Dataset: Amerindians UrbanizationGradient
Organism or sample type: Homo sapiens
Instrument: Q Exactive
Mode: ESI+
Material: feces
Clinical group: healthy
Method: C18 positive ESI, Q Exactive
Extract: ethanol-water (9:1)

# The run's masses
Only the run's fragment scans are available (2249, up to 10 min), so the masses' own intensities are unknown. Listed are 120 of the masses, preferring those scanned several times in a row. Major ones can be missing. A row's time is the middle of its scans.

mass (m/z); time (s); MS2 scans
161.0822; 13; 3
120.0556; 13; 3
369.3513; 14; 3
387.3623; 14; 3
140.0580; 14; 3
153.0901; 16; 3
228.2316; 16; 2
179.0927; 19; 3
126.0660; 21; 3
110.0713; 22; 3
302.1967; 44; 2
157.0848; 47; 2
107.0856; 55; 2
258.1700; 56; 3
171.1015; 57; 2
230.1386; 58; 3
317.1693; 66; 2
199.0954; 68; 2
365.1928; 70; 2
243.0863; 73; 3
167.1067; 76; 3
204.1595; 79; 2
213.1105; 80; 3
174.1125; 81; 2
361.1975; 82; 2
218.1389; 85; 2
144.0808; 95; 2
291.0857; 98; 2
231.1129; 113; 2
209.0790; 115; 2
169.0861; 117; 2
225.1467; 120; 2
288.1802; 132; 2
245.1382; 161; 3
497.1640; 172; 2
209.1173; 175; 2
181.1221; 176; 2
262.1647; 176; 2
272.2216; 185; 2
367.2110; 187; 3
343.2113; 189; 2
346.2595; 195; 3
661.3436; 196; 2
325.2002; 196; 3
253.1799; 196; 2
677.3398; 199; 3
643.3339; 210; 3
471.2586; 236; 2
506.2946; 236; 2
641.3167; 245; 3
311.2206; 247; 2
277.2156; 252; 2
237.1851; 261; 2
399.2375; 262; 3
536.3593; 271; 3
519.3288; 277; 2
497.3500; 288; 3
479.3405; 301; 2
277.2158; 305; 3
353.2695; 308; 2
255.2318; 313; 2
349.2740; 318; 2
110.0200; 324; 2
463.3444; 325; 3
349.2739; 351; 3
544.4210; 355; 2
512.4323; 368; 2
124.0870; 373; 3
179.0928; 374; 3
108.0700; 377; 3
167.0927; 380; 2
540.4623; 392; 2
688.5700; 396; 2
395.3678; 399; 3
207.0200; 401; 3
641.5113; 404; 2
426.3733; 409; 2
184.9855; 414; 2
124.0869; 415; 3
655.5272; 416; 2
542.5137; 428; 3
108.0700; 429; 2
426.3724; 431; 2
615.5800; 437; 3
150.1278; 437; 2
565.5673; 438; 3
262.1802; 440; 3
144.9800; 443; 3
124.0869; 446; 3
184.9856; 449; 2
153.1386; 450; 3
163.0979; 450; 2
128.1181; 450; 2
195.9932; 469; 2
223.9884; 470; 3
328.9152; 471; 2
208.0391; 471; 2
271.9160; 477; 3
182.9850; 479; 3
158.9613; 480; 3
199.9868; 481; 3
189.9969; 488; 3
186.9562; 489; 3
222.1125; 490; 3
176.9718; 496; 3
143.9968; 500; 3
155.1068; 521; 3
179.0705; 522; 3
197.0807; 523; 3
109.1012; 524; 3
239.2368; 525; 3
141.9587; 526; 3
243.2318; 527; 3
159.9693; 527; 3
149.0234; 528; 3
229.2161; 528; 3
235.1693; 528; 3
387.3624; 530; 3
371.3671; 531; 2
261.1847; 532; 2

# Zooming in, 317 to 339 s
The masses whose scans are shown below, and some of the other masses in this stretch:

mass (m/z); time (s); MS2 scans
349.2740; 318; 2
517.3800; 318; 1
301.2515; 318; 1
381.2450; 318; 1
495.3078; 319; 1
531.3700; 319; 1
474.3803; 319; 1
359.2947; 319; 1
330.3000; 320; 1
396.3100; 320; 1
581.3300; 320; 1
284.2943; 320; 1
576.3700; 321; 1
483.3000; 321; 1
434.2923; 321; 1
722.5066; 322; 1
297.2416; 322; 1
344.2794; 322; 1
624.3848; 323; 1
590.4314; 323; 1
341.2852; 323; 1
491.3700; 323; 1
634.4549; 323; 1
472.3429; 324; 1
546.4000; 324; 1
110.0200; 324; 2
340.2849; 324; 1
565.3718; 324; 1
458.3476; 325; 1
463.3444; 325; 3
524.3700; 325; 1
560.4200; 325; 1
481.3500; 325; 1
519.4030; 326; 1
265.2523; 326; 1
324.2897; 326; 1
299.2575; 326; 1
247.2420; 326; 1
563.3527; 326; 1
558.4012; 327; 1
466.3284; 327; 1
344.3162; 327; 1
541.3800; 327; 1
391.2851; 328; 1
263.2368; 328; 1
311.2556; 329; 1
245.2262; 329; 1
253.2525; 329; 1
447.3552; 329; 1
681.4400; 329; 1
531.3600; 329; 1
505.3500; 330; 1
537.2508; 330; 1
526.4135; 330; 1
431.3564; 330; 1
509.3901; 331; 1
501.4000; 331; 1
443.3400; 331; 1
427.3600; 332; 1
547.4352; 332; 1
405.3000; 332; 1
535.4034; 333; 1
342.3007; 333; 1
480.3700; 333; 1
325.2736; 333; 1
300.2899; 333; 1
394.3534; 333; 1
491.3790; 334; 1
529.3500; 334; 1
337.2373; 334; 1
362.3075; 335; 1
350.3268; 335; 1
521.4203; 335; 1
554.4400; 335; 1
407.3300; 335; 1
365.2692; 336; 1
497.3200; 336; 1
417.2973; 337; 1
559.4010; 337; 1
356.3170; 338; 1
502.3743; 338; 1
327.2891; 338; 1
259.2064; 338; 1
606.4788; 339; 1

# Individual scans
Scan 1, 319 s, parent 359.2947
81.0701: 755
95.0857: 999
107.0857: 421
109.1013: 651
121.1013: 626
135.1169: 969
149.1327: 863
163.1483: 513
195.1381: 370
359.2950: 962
Lithocholic acid, C24H40O3, [M+H-H2O]+, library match (level 2). SMILES CC(CCC(=O)O)C1CCC2C3CCC4CC(O)CCC4(C)C3CCC12C. Class: Lipids and lipid-like molecules > Steroids and steroid derivatives.
Peak formulas, by exact mass: m/z 359.2950 precursor; m/z 195.1381 C12H19O2+; m/z 163.1483 C12H19+; m/z 149.1327 C11H17+; m/z 135.1169 C10H15+; m/z 109.1013 C8H13+; m/z 107.0857 C8H11+; m/z 95.0857 C7H11+; m/z 81.0701 C6H9+

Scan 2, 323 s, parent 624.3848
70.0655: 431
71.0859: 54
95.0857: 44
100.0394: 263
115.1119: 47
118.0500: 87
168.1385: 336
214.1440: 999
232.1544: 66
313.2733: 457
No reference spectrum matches. Formula candidates: C32H54N3O9+ 0.24. Small ions: 118.0500 C4H8NO3+, 100.0394 C4H6NO2+, 71.0859 C5H11+, 70.0655 C4H8N+.

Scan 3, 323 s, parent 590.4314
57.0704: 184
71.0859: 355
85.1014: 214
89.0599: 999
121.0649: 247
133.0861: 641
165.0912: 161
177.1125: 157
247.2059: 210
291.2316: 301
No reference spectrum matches. Formula: undetermined. Small ions: 121.0649 C8H9O+, 89.0599 C4H9O2+, 85.1014 C6H13+, 71.0859 C5H11+, 57.0704 C4H9+.

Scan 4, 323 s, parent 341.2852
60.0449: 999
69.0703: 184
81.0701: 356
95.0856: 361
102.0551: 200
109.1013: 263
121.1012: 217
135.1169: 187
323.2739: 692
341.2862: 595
Appears at about the same time as scan 1, and the two masses fit one molecule, C24H40O3, as [M+H-H2O]+ there and [M+H-2H2O]+ here. The ion is then C24H37O+.
Peak formulas, by exact mass: m/z 341.2862 precursor; m/z 323.2739 C24H35+; m/z 135.1169 C10H15+; m/z 109.1013 C8H13+; m/z 95.0856 C7H11+; m/z 81.0701 C6H9+; m/z 69.0703 C5H9+

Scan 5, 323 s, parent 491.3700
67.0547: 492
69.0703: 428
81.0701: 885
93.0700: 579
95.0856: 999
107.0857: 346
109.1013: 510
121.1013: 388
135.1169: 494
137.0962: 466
Ion formula C30H51O5+; adduct and structure open. (p = 0.98).
Peak formulas, by exact mass: m/z 137.0962 C9H13O+; m/z 135.1169 C10H15+; m/z 109.1013 C8H13+; m/z 107.0857 C8H11+; m/z 95.0856 C7H11+; m/z 93.0700 C7H9+; m/z 81.0701 C6H9+; m/z 69.0703 C5H9+; m/z 67.0547 C5H7+

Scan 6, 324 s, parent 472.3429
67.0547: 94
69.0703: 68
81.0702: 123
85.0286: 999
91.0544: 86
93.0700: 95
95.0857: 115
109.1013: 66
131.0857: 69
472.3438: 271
acylcarnitine; CAR 22:6; C29H45NO4; [M+H]+.
Peak formulas, by exact mass: m/z 472.3438 precursor; m/z 131.0857 C10H11+; m/z 109.1013 C8H13+; m/z 95.0857 C7H11+; m/z 93.0700 C7H9+; m/z 91.0544 C7H7+; m/z 85.0286 C4H5O2+; m/z 81.0702 C6H9+; m/z 69.0703 C5H9+; m/z 67.0547 C5H7+

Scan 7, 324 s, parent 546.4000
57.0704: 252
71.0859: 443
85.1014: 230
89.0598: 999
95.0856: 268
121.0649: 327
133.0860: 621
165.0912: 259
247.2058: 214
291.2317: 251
Best ion formula, uncertain: C29H56NO8+. A better scan would help confirm this. (p = 0.87).
Peak formulas, by exact mass: m/z 291.2317 C19H31O2+; m/z 247.2058 C17H27O+; m/z 165.0912 C10H13O2+; m/z 121.0649 C8H9O+; m/z 95.0856 C7H11+; m/z 85.1014 C6H13+; m/z 71.0859 C5H11+; m/z 57.0704 C4H9+

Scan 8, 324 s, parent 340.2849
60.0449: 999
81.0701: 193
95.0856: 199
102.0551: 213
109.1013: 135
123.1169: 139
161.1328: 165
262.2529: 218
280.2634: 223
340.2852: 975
Ion formula C20H38NO3+; adduct and structure open. (p = 1.00).
Peak formulas, by exact mass: m/z 340.2852 precursor; m/z 280.2634 C18H34NO+; m/z 262.2529 C18H32N+; m/z 161.1328 C12H17+; m/z 123.1169 C9H15+; m/z 109.1013 C8H13+; m/z 102.0551 C4H8NO2+; m/z 95.0856 C7H11+; m/z 81.0701 C6H9+; m/z 60.0449 C2H6NO+

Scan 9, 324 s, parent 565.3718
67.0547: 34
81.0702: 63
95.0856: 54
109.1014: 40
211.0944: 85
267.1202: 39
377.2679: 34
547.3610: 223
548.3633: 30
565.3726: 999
Best ion formula, uncertain: C30H54NaO8+. (p = 0.52).
Peak formulas, by exact mass: m/z 565.3726 precursor; m/z 547.3610 C30H52NaO7+; m/z 267.1202 C12H20NaO5+; m/z 211.0944 C9H16NaO4+; m/z 109.1014 C8H13+; m/z 95.0856 C7H11+; m/z 81.0702 C6H9+; m/z 67.0547 C5H7+

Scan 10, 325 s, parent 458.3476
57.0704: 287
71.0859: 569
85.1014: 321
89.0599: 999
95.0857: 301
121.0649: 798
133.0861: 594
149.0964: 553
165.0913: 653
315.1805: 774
Ion formula C25H48NO6+; adduct and structure open. (p = 0.99).
Peak formulas, by exact mass: m/z 315.1805 C16H27O6+; m/z 165.0913 C10H13O2+; m/z 149.0964 C10H13O+; m/z 121.0649 C8H9O+; m/z 95.0857 C7H11+; m/z 85.1014 C6H13+; m/z 71.0859 C5H11+; m/z 57.0704 C4H9+

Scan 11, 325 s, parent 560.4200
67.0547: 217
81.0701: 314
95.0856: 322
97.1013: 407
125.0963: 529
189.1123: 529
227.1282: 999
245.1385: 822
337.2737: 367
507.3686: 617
Best ion formula, uncertain: C30H58NO8+.
Peak formulas, by exact mass: m/z 507.3686 C30H51O6+; m/z 337.2737 C21H37O3+; m/z 245.1385 C12H21O5+; m/z 227.1282 C12H19O4+; m/z 189.1123 C9H17O4+; m/z 125.0963 C8H13O+; m/z 97.1013 C7H13+; m/z 95.0856 C7H11+; m/z 81.0701 C6H9+; m/z 67.0547 C5H7+

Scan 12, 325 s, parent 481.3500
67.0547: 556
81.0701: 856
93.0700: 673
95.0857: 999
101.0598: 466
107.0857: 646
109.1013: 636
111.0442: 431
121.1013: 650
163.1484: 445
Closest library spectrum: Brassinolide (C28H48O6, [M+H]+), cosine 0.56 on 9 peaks; too weak to name it. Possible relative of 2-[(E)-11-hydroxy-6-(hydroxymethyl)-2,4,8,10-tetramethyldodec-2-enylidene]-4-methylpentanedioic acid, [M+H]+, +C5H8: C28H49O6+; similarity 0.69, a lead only. Formula candidates: C28H49O6+ 0.35. Small ions: 163.1484 C12H19+, 111.0442 C6H7O2+, 109.1013 C8H13+, 107.0857 C8H11+, 95.0857 C7H11+, 93.0700 C7H9+, 81.0701 C6H9+, 67.0547 C5H7+.

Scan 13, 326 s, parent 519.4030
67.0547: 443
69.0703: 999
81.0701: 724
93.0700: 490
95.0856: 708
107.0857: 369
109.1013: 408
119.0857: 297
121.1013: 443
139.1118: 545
Likely formula C32H54O5 ([M+H]+, ion C32H55O5+). (p = 0.74).
Peak formulas, by exact mass: m/z 139.1118 C9H15O+; m/z 119.0857 C9H11+; m/z 109.1013 C8H13+; m/z 107.0857 C8H11+; m/z 95.0856 C7H11+; m/z 93.0700 C7H9+; m/z 81.0701 C6H9+; m/z 69.0703 C5H9+; m/z 67.0547 C5H7+

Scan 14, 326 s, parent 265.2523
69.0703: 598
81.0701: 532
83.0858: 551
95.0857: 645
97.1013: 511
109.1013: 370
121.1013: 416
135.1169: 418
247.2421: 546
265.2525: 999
Ion formula C18H33O+; adduct and structure open. (p = 1.00). Likely class: Fatty Acyls.
Peak formulas, by exact mass: m/z 265.2525 precursor; m/z 247.2421 C18H31+; m/z 135.1169 C10H15+; m/z 109.1013 C8H13+; m/z 97.1013 C7H13+; m/z 95.0857 C7H11+; m/z 83.0858 C6H11+; m/z 81.0701 C6H9+; m/z 69.0703 C5H9+

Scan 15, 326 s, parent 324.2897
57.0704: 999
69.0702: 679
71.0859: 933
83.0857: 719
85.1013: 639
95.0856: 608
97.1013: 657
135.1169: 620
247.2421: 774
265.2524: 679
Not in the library, but it fragments like FA 18:1 amide offset by +42.0106 = +C2H2O. Ion C20H38NO2+, neutral C20H37NO2. Most simply an acetyl group added, position undetermined. The link is tentative.
Peak formulas, by exact mass: m/z 265.2524 C18H33O+; m/z 247.2421 C18H31+; m/z 135.1169 C10H15+; m/z 97.1013 C7H13+; m/z 95.0856 C7H11+; m/z 85.1013 C6H13+; m/z 83.0857 C6H11+; m/z 71.0859 C5H11+; m/z 69.0702 C5H9+; m/z 57.0704 C4H9+

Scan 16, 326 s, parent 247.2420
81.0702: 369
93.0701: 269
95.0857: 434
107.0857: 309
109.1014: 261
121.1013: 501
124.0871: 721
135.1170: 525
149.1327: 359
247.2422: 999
Ion formula C18H31+; adduct and structure open. (p = 1.00).
Peak formulas, by exact mass: m/z 247.2422 precursor; m/z 149.1327 C11H17+; m/z 135.1170 C10H15+; m/z 109.1014 C8H13+; m/z 107.0857 C8H11+; m/z 95.0857 C7H11+; m/z 93.0701 C7H9+; m/z 81.0702 C6H9+

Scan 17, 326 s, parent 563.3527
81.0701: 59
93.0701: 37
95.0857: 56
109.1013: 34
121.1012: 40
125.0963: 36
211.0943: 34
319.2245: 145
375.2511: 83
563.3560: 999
Best ion formula, uncertain: C30H52NaO8+.
Peak formulas, by exact mass: m/z 563.3560 precursor; m/z 375.2511 C21H36NaO4+; m/z 319.2245 C18H32NaO3+; m/z 211.0943 C9H16NaO4+; m/z 125.0963 C8H13O+; m/z 109.1013 C8H13+; m/z 95.0857 C7H11+; m/z 93.0701 C7H9+; m/z 81.0701 C6H9+

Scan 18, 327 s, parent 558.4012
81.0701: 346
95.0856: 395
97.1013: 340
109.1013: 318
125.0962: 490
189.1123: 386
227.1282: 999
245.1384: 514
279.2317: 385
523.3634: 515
Best ion formula, uncertain: C30H56NO8+.
Peak formulas, by exact mass: m/z 523.3634 C30H51O7+; m/z 279.2317 C18H31O2+; m/z 245.1384 C12H21O5+; m/z 227.1282 C12H19O4+; m/z 189.1123 C9H17O4+; m/z 125.0962 C8H13O+; m/z 109.1013 C8H13+; m/z 97.1013 C7H13+; m/z 95.0856 C7H11+; m/z 81.0701 C6H9+

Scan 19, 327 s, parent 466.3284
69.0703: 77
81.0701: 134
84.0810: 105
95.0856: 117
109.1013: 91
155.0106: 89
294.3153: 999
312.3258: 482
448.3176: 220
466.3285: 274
Probably LPE O-18:1, C23H48NO6P, as [M+H]+. (p = 0.83).
Peak formulas, by exact mass: m/z 466.3285 precursor; m/z 448.3176 C23H47NO5P+; m/z 312.3258 C20H42NO+; m/z 294.3153 C20H40N+; m/z 155.0106 C3H8O5P+; m/z 109.1013 C8H13+; m/z 95.0856 C7H11+; m/z 84.0810 C5H10N+; m/z 81.0701 C6H9+; m/z 69.0703 C5H9+

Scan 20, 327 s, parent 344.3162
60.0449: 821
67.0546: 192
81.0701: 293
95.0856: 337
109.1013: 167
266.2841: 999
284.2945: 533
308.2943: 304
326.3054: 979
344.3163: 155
[M+H]+ of Cer 20:0;O2, C20H41NO3. (p = 0.91).
Peak formulas, by exact mass: m/z 344.3163 precursor; m/z 326.3054 C20H40NO2+; m/z 308.2943 C20H38NO+; m/z 284.2945 C18H38NO+; m/z 266.2841 C18H36N+; m/z 109.1013 C8H13+; m/z 95.0856 C7H11+; m/z 81.0701 C6H9+; m/z 67.0546 C5H7+; m/z 60.0449 C2H6NO+

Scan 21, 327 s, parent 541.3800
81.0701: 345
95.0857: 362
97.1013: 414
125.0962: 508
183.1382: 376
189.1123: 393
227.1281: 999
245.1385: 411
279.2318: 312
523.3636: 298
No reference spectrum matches. Formula: undetermined. Small ions: 125.0962 C8H13O+, 97.1013 C7H13+, 95.0857 C7H11+, 81.0701 C6H9+.

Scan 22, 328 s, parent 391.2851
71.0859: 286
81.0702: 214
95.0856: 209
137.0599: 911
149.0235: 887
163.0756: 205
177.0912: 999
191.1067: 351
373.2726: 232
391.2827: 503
Ion formula C24H39O4+; adduct and structure open. (p = 0.99).
Peak formulas, by exact mass: m/z 391.2827 precursor; m/z 373.2726 C24H37O3+; m/z 191.1067 C12H15O2+; m/z 177.0912 C11H13O2+; m/z 163.0756 C10H11O2+; m/z 149.0235 C8H5O3+; m/z 137.0599 C8H9O2+; m/z 95.0856 C7H11+; m/z 81.0702 C6H9+; m/z 71.0859 C5H11+

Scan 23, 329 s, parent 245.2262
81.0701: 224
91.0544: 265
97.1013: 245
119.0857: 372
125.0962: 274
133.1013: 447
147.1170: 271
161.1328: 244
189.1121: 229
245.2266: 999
Ion formula C18H29+; adduct and structure open. Possibly formed in the source. (p = 1.00).
Peak formulas, by exact mass: m/z 245.2266 precursor; m/z 161.1328 C12H17+; m/z 147.1170 C11H15+; m/z 119.0857 C9H11+; m/z 97.1013 C7H13+; m/z 91.0544 C7H7+; m/z 81.0701 C6H9+

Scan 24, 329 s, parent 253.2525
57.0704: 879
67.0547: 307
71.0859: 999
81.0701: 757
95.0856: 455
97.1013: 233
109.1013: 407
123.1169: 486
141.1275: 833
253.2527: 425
Ion formula C17H33O+; adduct and structure open. (p = 1.00). Likely class: Fatty Acyls.
Peak formulas, by exact mass: m/z 253.2527 precursor; m/z 141.1275 C9H17O+; m/z 123.1169 C9H15+; m/z 109.1013 C8H13+; m/z 97.1013 C7H13+; m/z 95.0856 C7H11+; m/z 81.0701 C6H9+; m/z 71.0859 C5H11+; m/z 67.0547 C5H7+; m/z 57.0704 C4H9+

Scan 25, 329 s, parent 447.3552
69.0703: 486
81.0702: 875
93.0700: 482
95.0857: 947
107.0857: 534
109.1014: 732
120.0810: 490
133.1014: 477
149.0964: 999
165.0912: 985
Best ion formula, uncertain: C27H47N2O3+. A better scan would help confirm this. (p = 0.59).
Peak formulas, by exact mass: m/z 165.0912 C10H13O2+; m/z 149.0964 C10H13O+; m/z 120.0810 C8H10N+; m/z 109.1014 C8H13+; m/z 107.0857 C8H11+; m/z 95.0857 C7H11+; m/z 93.0700 C7H9+; m/z 81.0702 C6H9+; m/z 69.0703 C5H9+

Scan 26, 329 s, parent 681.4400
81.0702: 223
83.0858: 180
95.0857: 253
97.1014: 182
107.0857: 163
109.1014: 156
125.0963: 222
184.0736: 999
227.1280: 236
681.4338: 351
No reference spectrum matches. Formula: undetermined. Small ions: 125.0963 C8H13O+, 109.1014 C8H13+, 107.0857 C8H11+, 97.1014 C7H13+, 95.0857 C7H11+, 83.0858 C6H11+, 81.0702 C6H9+.

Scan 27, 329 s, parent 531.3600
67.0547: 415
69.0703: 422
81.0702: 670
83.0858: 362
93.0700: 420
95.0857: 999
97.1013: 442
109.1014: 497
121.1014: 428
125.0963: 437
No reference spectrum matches. Formula: undetermined. Small ions: 125.0963 C8H13O+, 109.1014 C8H13+, 97.1013 C7H13+, 95.0857 C7H11+, 93.0700 C7H9+, 83.0858 C6H11+, 81.0702 C6H9+, 69.0703 C5H9+, 67.0547 C5H7+.

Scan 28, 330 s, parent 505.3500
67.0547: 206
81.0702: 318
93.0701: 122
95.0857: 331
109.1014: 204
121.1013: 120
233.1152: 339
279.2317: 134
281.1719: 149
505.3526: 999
Likely formula C28H50O6 ([M+Na]+, ion C28H50NaO6+). (p = 0.77).
Peak formulas, by exact mass: m/z 505.3526 precursor; m/z 281.1719 C14H26NaO4+; m/z 279.2317 C18H31O2+; m/z 233.1152 C12H18NaO3+; m/z 109.1014 C8H13+; m/z 95.0857 C7H11+; m/z 93.0701 C7H9+; m/z 81.0702 C6H9+; m/z 67.0547 C5H7+

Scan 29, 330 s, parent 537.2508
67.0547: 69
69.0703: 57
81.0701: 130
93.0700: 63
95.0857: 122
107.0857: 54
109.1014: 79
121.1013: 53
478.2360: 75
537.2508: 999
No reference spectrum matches. Formula candidates: C31H37O8+ 0.13. Small ions: 109.1014 C8H13+, 107.0857 C8H11+, 95.0857 C7H11+, 93.0700 C7H9+, 81.0701 C6H9+, 69.0703 C5H9+, 67.0547 C5H7+.

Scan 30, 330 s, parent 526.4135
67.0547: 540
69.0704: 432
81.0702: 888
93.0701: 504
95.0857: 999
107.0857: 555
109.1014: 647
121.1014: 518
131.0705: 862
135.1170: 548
Likely formula C30H52O6 ([M+NH4]+, ion C30H56NO6+). (p = 0.94).
Peak formulas, by exact mass: m/z 135.1170 C10H15+; m/z 131.0705 C6H11O3+; m/z 109.1014 C8H13+; m/z 107.0857 C8H11+; m/z 95.0857 C7H11+; m/z 93.0701 C7H9+; m/z 81.0702 C6H9+; m/z 69.0704 C5H9+; m/z 67.0547 C5H7+

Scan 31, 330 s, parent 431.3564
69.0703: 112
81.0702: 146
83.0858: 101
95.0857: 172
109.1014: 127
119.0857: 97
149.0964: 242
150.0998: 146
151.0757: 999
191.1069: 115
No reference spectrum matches. Formula candidates: C25H51O3S+ 0.30. Small ions: 149.0964 C10H13O+, 119.0857 C9H11+, 109.1014 C8H13+, 95.0857 C7H11+, 83.0858 C6H11+, 81.0702 C6H9+, 69.0703 C5H9+.

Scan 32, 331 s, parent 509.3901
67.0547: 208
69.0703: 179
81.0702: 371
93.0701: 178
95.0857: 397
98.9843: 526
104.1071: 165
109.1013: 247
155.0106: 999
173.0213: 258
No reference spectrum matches. Formula: undetermined. Small ions: 109.1013 C8H13+, 104.1071 C5H14NO+, 95.0857 C7H11+, 93.0701 C7H9+, 81.0702 C6H9+, 69.0703 C5H9+, 67.0547 C5H7+.

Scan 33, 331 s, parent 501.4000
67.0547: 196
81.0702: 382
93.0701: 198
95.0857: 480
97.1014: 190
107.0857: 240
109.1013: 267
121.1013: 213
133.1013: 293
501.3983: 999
Best ion formula, uncertain: C28H54NO6+. The selected precursor is its M+1 isotope peak. (p = 0.52)

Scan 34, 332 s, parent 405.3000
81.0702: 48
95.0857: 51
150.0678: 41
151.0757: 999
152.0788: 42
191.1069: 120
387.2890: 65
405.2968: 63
Ion formula C25H41O4+; adduct and structure open. (p = 1.00).
Peak formulas, by exact mass: m/z 405.2968 precursor; m/z 387.2890 C25H39O3+; m/z 191.1069 C12H15O2+; m/z 151.0757 C9H11O2+; m/z 95.0857 C7H11+; m/z 81.0702 C6H9+

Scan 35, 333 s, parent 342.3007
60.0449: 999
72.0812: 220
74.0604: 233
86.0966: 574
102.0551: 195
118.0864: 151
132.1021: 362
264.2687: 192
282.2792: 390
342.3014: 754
Ion formula C20H40NO3+; adduct and structure open. (p = 1.00).
Peak formulas, by exact mass: m/z 342.3014 precursor; m/z 282.2792 C18H36NO+; m/z 264.2687 C18H34N+; m/z 132.1021 C6H14NO2+; m/z 118.0864 C5H12NO2+; m/z 102.0551 C4H8NO2+; m/z 86.0966 C5H12N+; m/z 74.0604 C3H8NO+; m/z 72.0812 C4H10N+; m/z 60.0449 C2H6NO+

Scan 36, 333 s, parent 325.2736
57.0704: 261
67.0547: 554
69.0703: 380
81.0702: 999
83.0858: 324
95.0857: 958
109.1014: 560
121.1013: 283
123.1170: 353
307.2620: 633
Ion formula C20H37O3+; adduct and structure open. (p = 1.00).
Peak formulas, by exact mass: m/z 307.2620 C20H35O2+; m/z 123.1170 C9H15+; m/z 109.1014 C8H13+; m/z 95.0857 C7H11+; m/z 83.0858 C6H11+; m/z 81.0702 C6H9+; m/z 69.0703 C5H9+; m/z 67.0547 C5H7+; m/z 57.0704 C4H9+

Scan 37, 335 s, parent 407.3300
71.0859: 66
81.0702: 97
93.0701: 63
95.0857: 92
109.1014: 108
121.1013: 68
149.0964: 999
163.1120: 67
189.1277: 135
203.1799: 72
Best ion formula, uncertain: C29H43O+. This ion alone may not settle the call. (p = 0.57).
Peak formulas, by exact mass: m/z 203.1799 C15H23+; m/z 189.1277 C13H17O+; m/z 163.1120 C11H15O+; m/z 149.0964 C10H13O+; m/z 109.1014 C8H13+; m/z 95.0857 C7H11+; m/z 93.0701 C7H9+; m/z 81.0702 C6H9+; m/z 71.0859 C5H11+

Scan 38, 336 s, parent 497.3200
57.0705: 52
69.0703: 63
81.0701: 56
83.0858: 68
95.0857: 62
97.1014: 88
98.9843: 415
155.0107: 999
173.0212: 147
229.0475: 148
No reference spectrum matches. Formula: undetermined. Small ions: 97.1014 C7H13+, 95.0857 C7H11+, 83.0858 C6H11+, 81.0701 C6H9+, 69.0703 C5H9+, 57.0705 C4H9+.

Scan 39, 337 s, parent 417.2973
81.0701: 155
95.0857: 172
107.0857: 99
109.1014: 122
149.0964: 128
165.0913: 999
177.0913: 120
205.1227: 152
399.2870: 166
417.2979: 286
Best ion formula, uncertain: C26H41O4+. A better scan would help confirm this. (p = 0.85).
Peak formulas, by exact mass: m/z 417.2979 precursor; m/z 205.1227 C13H17O2+; m/z 177.0913 C11H13O2+; m/z 165.0913 C10H13O2+; m/z 149.0964 C10H13O+; m/z 109.1014 C8H13+; m/z 107.0857 C8H11+; m/z 95.0857 C7H11+; m/z 81.0701 C6H9+

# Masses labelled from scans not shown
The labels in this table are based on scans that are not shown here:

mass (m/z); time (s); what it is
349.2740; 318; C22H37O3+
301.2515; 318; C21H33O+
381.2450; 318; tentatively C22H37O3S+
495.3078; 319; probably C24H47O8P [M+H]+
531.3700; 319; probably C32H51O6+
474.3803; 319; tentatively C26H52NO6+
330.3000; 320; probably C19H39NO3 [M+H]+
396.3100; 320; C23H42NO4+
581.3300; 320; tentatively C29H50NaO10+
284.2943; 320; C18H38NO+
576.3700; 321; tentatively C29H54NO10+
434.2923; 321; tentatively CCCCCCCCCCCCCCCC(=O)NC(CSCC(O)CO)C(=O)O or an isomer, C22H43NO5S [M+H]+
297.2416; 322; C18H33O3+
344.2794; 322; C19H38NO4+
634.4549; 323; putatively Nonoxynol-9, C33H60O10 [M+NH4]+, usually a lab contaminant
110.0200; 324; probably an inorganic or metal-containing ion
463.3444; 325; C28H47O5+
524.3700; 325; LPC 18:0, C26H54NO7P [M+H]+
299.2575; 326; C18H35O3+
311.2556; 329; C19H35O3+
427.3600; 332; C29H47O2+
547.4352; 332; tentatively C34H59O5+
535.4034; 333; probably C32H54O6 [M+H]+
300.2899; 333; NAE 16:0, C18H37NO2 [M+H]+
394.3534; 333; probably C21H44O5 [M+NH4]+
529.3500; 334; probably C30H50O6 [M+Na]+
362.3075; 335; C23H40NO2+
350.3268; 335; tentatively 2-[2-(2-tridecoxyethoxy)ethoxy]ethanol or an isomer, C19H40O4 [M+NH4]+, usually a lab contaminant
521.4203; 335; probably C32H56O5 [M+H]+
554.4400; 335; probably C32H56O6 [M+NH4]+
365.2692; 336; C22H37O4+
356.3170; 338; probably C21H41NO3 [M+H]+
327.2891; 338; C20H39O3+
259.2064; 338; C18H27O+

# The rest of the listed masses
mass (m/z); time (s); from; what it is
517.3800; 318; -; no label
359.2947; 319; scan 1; putatively Lithocholic acid, C24H40O3 [M+H-H2O]+
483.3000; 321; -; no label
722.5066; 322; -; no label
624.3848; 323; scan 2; no label
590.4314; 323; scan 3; no label
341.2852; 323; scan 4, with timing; probably [M+H-2H2O]+ of the molecule that gives 359.2947 (putatively Lithocholic acid)
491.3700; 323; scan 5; C30H51O5+
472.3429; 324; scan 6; CAR 22:6, C29H45NO4 [M+H]+
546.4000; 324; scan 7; tentatively C29H56NO8+
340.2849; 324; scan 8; C20H38NO3+
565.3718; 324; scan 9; tentatively C30H54NaO8+
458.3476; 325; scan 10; C25H48NO6+
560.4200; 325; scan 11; tentatively C30H58NO8+
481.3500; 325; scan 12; no label
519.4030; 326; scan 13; probably C32H54O5 [M+H]+
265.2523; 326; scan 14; C18H33O+
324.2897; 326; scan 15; C20H38NO2+
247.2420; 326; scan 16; C18H31+
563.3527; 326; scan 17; tentatively C30H52NaO8+
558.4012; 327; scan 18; tentatively C30H56NO8+
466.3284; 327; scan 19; likely LPE O-18:1, C23H48NO6P [M+H]+
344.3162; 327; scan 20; Cer 20:0;O2, C20H41NO3 [M+H]+
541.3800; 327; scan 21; no label
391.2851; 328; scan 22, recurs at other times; C24H39O4+ (perhaps background, or a peak's tail)
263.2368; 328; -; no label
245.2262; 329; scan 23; C18H29+
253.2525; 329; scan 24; C17H33O+
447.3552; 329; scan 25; tentatively C27H47N2O3+
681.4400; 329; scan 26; no label
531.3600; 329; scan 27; no label
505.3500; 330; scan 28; probably C28H50O6 [M+Na]+
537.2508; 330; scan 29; no label
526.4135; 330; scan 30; probably C30H52O6 [M+NH4]+
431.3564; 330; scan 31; no label
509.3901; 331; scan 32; no label
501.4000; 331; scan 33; perhaps an isotope peak of C28H54NO6+
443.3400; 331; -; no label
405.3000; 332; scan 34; C25H41O4+
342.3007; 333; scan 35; C20H40NO3+
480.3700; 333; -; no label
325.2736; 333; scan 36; C20H37O3+
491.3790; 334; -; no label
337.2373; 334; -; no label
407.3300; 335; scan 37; tentatively C29H43O+
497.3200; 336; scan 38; no label
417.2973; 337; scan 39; tentatively C26H41O4+
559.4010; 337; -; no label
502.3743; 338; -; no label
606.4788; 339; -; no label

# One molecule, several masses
- At 319 s, 2 masses probably come from one molecule, putatively Lithocholic acid (C24H40O3): 359.2947 [M+H-H2O]+ and 341.2852 [M+H-2H2O]+.